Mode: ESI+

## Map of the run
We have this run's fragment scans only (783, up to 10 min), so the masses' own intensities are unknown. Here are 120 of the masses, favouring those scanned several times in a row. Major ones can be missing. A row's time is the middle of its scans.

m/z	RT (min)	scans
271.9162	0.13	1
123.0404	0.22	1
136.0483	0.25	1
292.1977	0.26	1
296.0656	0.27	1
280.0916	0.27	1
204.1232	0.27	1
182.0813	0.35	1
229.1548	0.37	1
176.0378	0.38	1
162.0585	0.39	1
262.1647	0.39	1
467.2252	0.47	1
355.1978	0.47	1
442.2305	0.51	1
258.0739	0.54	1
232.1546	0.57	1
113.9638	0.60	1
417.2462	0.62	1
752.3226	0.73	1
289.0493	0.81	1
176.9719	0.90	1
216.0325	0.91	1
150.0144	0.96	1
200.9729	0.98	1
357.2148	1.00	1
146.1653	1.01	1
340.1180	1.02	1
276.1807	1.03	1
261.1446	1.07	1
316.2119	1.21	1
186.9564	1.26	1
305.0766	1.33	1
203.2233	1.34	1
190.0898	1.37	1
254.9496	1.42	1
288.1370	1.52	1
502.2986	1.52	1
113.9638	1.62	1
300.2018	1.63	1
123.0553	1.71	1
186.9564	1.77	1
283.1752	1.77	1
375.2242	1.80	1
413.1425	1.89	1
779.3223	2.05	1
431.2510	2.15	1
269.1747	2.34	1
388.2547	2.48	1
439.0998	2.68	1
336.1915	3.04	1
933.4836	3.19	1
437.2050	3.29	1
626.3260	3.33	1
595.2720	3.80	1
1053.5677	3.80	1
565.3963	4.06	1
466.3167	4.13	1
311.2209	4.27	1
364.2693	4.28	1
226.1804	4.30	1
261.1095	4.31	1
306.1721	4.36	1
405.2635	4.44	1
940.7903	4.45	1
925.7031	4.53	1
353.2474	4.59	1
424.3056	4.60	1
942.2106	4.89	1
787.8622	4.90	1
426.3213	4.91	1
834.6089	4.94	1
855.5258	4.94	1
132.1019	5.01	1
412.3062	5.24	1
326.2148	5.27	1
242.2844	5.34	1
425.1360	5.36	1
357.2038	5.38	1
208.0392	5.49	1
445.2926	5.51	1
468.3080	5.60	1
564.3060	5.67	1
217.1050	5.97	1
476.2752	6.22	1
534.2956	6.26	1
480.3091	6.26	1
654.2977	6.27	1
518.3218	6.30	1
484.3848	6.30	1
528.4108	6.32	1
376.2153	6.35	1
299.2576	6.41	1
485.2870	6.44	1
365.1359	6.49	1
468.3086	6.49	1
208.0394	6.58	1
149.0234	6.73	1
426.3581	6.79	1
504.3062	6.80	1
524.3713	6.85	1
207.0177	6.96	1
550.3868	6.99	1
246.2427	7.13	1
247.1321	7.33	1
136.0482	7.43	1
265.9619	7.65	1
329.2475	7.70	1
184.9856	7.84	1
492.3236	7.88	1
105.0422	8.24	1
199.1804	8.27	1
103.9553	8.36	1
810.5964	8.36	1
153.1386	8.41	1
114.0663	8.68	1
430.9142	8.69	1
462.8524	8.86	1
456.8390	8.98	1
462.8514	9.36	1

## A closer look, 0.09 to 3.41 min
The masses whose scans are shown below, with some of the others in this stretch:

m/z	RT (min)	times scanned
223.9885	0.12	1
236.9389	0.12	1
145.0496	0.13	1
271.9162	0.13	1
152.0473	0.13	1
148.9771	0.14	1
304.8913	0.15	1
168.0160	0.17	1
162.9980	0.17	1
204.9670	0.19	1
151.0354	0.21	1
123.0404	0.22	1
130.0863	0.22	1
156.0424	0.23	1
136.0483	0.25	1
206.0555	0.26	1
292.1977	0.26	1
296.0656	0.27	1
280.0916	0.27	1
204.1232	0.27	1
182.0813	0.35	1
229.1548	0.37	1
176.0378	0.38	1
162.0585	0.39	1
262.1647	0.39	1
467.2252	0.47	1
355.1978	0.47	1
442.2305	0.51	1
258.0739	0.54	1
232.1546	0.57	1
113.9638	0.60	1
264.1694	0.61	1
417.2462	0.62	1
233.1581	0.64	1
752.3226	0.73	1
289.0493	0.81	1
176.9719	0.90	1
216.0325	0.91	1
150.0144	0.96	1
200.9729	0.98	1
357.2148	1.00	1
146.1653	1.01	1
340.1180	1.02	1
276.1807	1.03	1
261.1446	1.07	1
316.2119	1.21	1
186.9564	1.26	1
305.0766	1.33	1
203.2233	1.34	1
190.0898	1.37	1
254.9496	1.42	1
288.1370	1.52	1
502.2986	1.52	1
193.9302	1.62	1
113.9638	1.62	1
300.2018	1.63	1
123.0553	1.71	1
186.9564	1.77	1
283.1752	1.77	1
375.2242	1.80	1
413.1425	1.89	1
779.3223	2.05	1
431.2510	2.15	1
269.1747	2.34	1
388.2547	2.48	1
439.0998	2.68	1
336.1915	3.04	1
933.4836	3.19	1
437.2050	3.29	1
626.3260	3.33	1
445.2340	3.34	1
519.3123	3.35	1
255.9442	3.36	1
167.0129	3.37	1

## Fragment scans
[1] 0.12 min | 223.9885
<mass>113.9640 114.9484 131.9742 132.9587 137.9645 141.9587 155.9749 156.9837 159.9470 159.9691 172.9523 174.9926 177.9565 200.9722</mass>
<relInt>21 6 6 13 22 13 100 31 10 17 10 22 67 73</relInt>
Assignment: Likely inorganic or metal-containing ion.

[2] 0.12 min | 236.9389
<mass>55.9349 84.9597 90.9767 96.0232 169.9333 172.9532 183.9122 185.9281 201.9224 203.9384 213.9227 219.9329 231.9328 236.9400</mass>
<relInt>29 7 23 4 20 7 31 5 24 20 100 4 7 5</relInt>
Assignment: Likely inorganic or metal-containing ion.

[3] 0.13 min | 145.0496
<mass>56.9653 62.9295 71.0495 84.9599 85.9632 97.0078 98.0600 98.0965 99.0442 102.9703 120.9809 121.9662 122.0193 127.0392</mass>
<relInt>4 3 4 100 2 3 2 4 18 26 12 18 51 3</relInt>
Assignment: The ion is C6H9O4+. A better scan would help confirm this. Some main peaks are unassigned, so the spectrum may be mixed.

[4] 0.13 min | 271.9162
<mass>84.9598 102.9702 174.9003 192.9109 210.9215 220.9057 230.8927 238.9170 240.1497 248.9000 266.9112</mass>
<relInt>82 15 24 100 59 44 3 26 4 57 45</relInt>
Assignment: Likely inorganic or metal-containing ion.

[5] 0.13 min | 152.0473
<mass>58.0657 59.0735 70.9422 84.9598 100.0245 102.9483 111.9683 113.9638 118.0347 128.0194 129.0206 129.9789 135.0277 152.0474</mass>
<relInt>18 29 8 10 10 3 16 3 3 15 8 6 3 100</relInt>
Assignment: Fragments with one fitting formula: 58.0657 C3H8N+. No formula scored well. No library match.

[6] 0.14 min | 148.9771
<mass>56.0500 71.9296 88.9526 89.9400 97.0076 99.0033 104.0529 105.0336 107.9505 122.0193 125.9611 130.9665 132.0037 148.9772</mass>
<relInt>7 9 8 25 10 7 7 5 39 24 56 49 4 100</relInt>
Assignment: Likely inorganic or metal-containing ion.

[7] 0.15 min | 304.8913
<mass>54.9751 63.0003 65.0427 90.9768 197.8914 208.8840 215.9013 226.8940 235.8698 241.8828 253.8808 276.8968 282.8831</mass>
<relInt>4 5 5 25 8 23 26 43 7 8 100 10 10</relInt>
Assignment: Likely inorganic or metal-containing ion.

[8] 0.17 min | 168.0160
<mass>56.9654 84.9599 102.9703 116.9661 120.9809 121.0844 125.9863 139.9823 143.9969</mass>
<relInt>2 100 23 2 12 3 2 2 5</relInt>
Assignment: Likely inorganic or metal-containing ion.

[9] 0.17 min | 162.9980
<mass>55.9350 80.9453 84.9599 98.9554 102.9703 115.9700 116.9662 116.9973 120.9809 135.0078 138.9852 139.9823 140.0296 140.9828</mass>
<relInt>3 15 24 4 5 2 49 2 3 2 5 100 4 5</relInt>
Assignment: Likely inorganic or metal-containing ion. A better scan would help confirm this.

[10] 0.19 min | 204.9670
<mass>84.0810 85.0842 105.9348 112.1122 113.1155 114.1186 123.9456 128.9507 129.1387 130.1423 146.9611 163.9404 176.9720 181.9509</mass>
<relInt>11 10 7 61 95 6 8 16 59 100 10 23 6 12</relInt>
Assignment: Reads as iron adduct ion (FeC4H7NO5+).

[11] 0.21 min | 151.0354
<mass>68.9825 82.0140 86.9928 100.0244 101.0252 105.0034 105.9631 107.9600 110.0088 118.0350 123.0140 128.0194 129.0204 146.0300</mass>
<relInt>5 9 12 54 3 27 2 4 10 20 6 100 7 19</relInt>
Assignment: Reads as magnesium adduct ion (MgC5H7N2O2+).

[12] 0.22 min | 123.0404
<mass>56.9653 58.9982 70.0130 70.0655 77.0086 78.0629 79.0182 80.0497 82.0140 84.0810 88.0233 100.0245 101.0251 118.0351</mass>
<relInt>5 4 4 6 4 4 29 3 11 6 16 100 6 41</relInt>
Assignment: Reads as magnesium adduct ion (MgC4H7N2O+). A better scan would help confirm this.

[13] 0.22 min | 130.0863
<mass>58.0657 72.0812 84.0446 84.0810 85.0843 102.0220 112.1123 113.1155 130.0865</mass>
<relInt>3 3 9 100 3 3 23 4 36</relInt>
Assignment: [M+H]+ of C6H11NO2; best candidate, uncertain: Pipecolic acid, O=C(O)C1CCCCN1. Class: Carboxylic acids and derivatives.
Peak assignments: 130.0865 precursor; 84.0810 C5H10N+ (CH2O2 lost); 84.0446 C4H6NO+ (C2H6O lost)
Possible structures for C6H11NO2 [M+H]+ (probability): Pipecolic acid, O=C(O)C1CCCCN1 0.61; something else 0.39

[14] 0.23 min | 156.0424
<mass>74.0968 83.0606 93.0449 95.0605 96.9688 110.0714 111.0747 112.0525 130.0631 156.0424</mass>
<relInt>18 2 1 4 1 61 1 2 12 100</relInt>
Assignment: Likely inorganic or metal-containing ion. A better scan would help confirm this.

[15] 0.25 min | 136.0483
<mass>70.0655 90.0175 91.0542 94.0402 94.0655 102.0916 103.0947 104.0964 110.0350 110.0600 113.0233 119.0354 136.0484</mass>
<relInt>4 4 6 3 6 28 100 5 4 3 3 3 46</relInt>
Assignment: Ion formula probably C4H7N3NaO+. This ion alone may not settle the call.

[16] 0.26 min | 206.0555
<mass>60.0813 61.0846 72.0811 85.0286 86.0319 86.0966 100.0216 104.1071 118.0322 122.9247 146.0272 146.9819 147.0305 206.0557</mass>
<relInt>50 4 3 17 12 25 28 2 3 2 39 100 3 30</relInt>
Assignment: Likely Phosphocholine, C[N+](C)(C)CCOP(=O)([O-])O (C5H14NO4P, [M+Na]+). A better scan would help confirm this.
Peak assignments: 206.0557 precursor; 146.9819 C2H5NaO4P+ (C3H9N lost); 86.0966 C5H12N+ (H2NaO4P lost); 60.0813 C3H10N+ protonated trimethylamine
Possible structures for C5H14NO4P [M+Na]+ (probability): Phosphocholine, C[N+](C)(C)CCOP(=O)([O-])O 0.83; something else 0.17

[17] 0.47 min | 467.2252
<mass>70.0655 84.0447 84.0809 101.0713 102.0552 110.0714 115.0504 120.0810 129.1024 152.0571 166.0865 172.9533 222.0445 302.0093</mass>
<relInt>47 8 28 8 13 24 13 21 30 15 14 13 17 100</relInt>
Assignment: Fragments with one fitting formula: 129.1024 C6H13N2O+, 120.0810 C8H10N+, 115.0504 C4H7N2O2+, 110.0714 C5H8N3+, 102.0552 C4H8NO2+, 101.0713 C4H9N2O+, 84.0809 C5H10N+, 84.0447 C4H6NO+, 70.0655 C4H8N+. Possible markers: 120.0810 (phenylalanine immonium), 110.0714 (histidine immonium), 84.0809 (lysine or pipecolate immonium). No formula scored well. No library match.

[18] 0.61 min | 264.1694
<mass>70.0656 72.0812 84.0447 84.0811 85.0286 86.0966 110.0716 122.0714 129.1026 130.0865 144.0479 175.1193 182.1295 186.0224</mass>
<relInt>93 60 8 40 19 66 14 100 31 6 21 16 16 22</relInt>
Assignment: Fragments with one fitting formula: 130.0865 C6H12NO2+, 129.1026 C6H13N2O+, 122.0714 C6H8N3+, 86.0966 C5H12N+, 85.0286 C4H5O2+, 84.0811 C5H10N+, 84.0447 C4H6NO+, 72.0812 C4H10N+, 70.0656 C4H8N+. Possible markers: 86.0966 (leucine or isoleucine immonium), 84.0811 (lysine or pipecolate immonium), 70.0656 (proline immonium). Formula candidates: C14H22N3O2+ 0.09. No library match.

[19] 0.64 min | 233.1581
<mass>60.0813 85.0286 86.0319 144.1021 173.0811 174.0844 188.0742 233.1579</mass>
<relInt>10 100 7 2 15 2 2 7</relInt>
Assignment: The ion is C11H22NO4+. Class: Fatty Acyls. What was isolated is the M+1 isotope of that ion.

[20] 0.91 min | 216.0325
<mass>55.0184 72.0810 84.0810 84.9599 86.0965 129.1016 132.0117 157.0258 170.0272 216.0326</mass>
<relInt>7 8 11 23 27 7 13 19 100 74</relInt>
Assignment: Ion formula probably C8H10NO4S+.
Peak assignments: 216.0326 precursor; 170.0272 C7H8NO2S+ (CH2O2 lost); 132.0117 C4H6NO2S+ (C4H4O2 lost); 84.0810 C5H10N+ (C3O4S lost); 55.0184 C3H3O+ (C5H7NO3S lost)

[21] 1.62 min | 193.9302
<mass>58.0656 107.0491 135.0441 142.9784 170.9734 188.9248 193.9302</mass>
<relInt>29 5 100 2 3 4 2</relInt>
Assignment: Likely inorganic or metal-containing ion. A better scan would help confirm this.

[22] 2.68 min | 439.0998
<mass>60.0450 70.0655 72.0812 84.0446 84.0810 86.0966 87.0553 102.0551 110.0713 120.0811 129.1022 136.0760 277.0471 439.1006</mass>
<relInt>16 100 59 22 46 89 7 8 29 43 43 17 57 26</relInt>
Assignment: Neutral losses: C6H10O5 to 277.0471. Fragments with one fitting formula: 136.0760 C8H10NO+, 120.0811 C8H10N+, 110.0713 C5H8N3+, 102.0551 C4H8NO2+, 87.0553 C3H7N2O+, 86.0966 C5H12N+, 84.0810 C5H10N+, 84.0446 C4H6NO+, 72.0812 C4H10N+, 70.0655 C4H8N+, 60.0450 C2H6NO+. Possible markers: 136.0760 (tyrosine immonium), 120.0811 (phenylalanine immonium), 110.0713 (histidine immonium). Formula candidates: C19H23N2O6S2+ 0.20; C18H19N2O11+ 0.11; C21H20N4O3PS+ 0.09. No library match.

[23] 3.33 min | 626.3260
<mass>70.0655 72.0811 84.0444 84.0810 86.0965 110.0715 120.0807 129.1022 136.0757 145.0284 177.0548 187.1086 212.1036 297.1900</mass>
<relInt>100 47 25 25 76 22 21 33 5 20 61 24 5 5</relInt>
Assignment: Fragments with one fitting formula: 120.0807 C8H10N+, 110.0715 C5H8N3+, 86.0965 C5H12N+, 84.0810 C5H10N+, 84.0444 C4H6NO+, 72.0811 C4H10N+, 70.0655 C4H8N+. Possible markers: 120.0807 (phenylalanine immonium), 110.0715 (histidine immonium), 86.0965 (leucine or isoleucine immonium). Formula candidates: C34H48N3O6S+ 0.11. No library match.

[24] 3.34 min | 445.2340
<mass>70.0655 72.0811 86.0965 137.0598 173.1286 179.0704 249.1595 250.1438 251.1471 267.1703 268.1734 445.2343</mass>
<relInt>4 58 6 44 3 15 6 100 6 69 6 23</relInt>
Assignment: [M+H]+ of C24H32N2O6; best candidate, uncertain: JBIR-94, COc1cc(CCC(=O)NCCCCNC(=O)CCc2ccc(O)c(OC)c2)ccc1O. Class: Phenols.
Peak assignments: 445.2343 precursor; 267.1703 C14H23N2O3+ (C10H10O3 lost); 250.1438 C14H20NO3+ (C10H13NO3 lost); 249.1595 C14H21N2O2+ (C10H12O4 lost); 179.0704 C10H11O3+; 137.0598 C8H9O2+; 86.0965 C5H12N+; 72.0811 C4H10N+
Possible structures for C24H32N2O6 [M+H]+ (probability): JBIR-94, COc1cc(CCC(=O)NCCCCNC(=O)CCc2ccc(O)c(OC)c2)ccc1O 0.70; something else 0.30

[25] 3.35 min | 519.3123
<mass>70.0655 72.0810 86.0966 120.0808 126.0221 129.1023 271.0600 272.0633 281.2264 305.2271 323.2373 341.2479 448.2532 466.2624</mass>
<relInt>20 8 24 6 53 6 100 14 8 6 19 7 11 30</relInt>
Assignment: Likely formula C25H43NO7S ([M+NH4]+, ion C25H47N2O7S+). A better scan would help confirm this.
Peak assignments: 466.2624 C25H40NO5S+ (2 H2O + NH3 lost); 448.2532 C25H38NO4S+; 341.2479 C23H33O2+; 281.2264 C21H29+; 129.1023 C6H13N2O+; 126.0221 C2H8NO3S+; 120.0808 C8H10N+; 86.0966 C5H12N+; 72.0810 C4H10N+; 70.0655 C4H8N+
Possible structures for C25H43NO7S [M+NH4]+ (probability): CC(CC(=O)NCCS(=O)(=O)O)C1CCC2C3C(O)CC4CC(O)CCC4(C)C3CC(O)C12C 0.12; CC(CC(=O)NCCS(=O)(=O)O)C1CCC2C3C(O)C(O)C4CC(O)CCC4(C)C3CCC12C (in silico) 0.09; CC12CCC(O)CC1CC(O)C1C2CC(O)C2(C)C(CCCC(=O)NCCS(=O)(=O)O)CCC12 0.03; something else 0.76

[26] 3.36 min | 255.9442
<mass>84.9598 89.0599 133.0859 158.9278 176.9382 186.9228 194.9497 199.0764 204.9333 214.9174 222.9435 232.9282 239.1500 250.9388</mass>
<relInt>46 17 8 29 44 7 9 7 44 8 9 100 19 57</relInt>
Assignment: Likely inorganic or metal-containing ion.

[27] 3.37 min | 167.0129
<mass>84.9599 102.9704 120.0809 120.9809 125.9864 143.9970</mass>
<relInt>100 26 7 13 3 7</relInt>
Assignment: Likely inorganic or metal-containing ion.

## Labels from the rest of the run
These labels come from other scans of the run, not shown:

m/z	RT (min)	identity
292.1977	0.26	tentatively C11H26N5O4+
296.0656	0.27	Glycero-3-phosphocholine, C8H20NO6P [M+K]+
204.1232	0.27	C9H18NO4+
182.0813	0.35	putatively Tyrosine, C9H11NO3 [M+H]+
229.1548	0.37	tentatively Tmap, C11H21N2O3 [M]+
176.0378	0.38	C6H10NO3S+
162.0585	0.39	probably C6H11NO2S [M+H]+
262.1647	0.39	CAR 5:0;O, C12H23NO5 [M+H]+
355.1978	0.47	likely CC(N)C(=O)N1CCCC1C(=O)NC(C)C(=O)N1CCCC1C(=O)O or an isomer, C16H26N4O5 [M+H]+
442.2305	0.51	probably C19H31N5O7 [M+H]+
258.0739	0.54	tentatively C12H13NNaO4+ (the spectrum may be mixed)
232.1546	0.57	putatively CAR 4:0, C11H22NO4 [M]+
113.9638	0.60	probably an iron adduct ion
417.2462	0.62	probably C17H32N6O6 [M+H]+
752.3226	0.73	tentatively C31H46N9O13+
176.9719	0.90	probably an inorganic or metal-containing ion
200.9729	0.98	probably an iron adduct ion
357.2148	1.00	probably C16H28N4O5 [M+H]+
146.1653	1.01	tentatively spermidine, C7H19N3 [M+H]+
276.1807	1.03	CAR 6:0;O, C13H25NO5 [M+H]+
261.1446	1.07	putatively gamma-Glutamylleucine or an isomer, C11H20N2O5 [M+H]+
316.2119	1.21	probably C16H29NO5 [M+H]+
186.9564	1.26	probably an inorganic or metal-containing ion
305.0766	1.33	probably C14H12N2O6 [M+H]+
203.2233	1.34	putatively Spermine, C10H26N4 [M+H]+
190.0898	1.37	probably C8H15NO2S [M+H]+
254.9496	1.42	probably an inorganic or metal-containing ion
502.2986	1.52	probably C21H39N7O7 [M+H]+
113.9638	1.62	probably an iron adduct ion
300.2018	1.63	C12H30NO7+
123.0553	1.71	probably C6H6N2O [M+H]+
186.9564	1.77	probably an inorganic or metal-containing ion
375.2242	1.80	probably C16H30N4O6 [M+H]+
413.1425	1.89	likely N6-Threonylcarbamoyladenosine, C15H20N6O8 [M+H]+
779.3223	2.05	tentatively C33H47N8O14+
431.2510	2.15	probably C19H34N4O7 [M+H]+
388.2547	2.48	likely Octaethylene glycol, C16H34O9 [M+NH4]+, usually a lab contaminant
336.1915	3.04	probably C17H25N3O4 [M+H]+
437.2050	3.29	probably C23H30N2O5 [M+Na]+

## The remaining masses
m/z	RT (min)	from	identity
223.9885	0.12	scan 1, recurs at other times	probably an inorganic or metal-containing ion (perhaps background, or a peak's tail)
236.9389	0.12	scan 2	probably an inorganic or metal-containing ion
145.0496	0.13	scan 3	probably C6H9O4+ (the spectrum may be mixed)
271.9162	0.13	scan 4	probably an inorganic or metal-containing ion
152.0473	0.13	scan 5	unknown
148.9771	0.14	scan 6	probably an inorganic or metal-containing ion
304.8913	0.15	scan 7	probably an inorganic or metal-containing ion
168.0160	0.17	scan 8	probably an inorganic or metal-containing ion
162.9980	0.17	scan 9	probably an inorganic or metal-containing ion
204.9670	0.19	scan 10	probably an iron adduct ion
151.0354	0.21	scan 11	probably a magnesium adduct ion
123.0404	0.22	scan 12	probably a magnesium adduct ion
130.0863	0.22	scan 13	tentatively Pipecolic acid, C6H11NO2 [M+H]+
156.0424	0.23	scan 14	probably an inorganic or metal-containing ion
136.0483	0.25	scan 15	tentatively C4H7N3NaO+
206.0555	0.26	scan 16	likely Phosphocholine, C5H14NO4P [M+Na]+
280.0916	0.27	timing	probably [M+Na]+ of the molecule that gives 296.0656 (Glycero-3-phosphocholine)
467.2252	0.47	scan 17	unknown
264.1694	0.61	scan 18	unknown
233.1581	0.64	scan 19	perhaps an isotope peak of C11H22NO4+
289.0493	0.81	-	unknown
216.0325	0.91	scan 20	tentatively C8H10NO4S+
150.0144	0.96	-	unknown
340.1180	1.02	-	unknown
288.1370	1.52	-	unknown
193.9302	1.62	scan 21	probably an inorganic or metal-containing ion
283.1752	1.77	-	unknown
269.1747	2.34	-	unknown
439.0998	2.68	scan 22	unknown
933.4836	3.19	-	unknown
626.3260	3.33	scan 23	unknown
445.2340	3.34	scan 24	tentatively JBIR-94, C24H32N2O6 [M+H]+
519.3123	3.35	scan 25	probably C25H43NO7S [M+NH4]+
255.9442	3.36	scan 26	probably an inorganic or metal-containing ion
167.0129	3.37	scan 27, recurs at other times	probably an inorganic or metal-containing ion (perhaps background, or a peak's tail)

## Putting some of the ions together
- At 0.27 min, 2 masses probably come from one molecule, Glycero-3-phosphocholine (C8H20NO6P): 296.0656 [M+K]+ and 280.0916 [M+Na]+.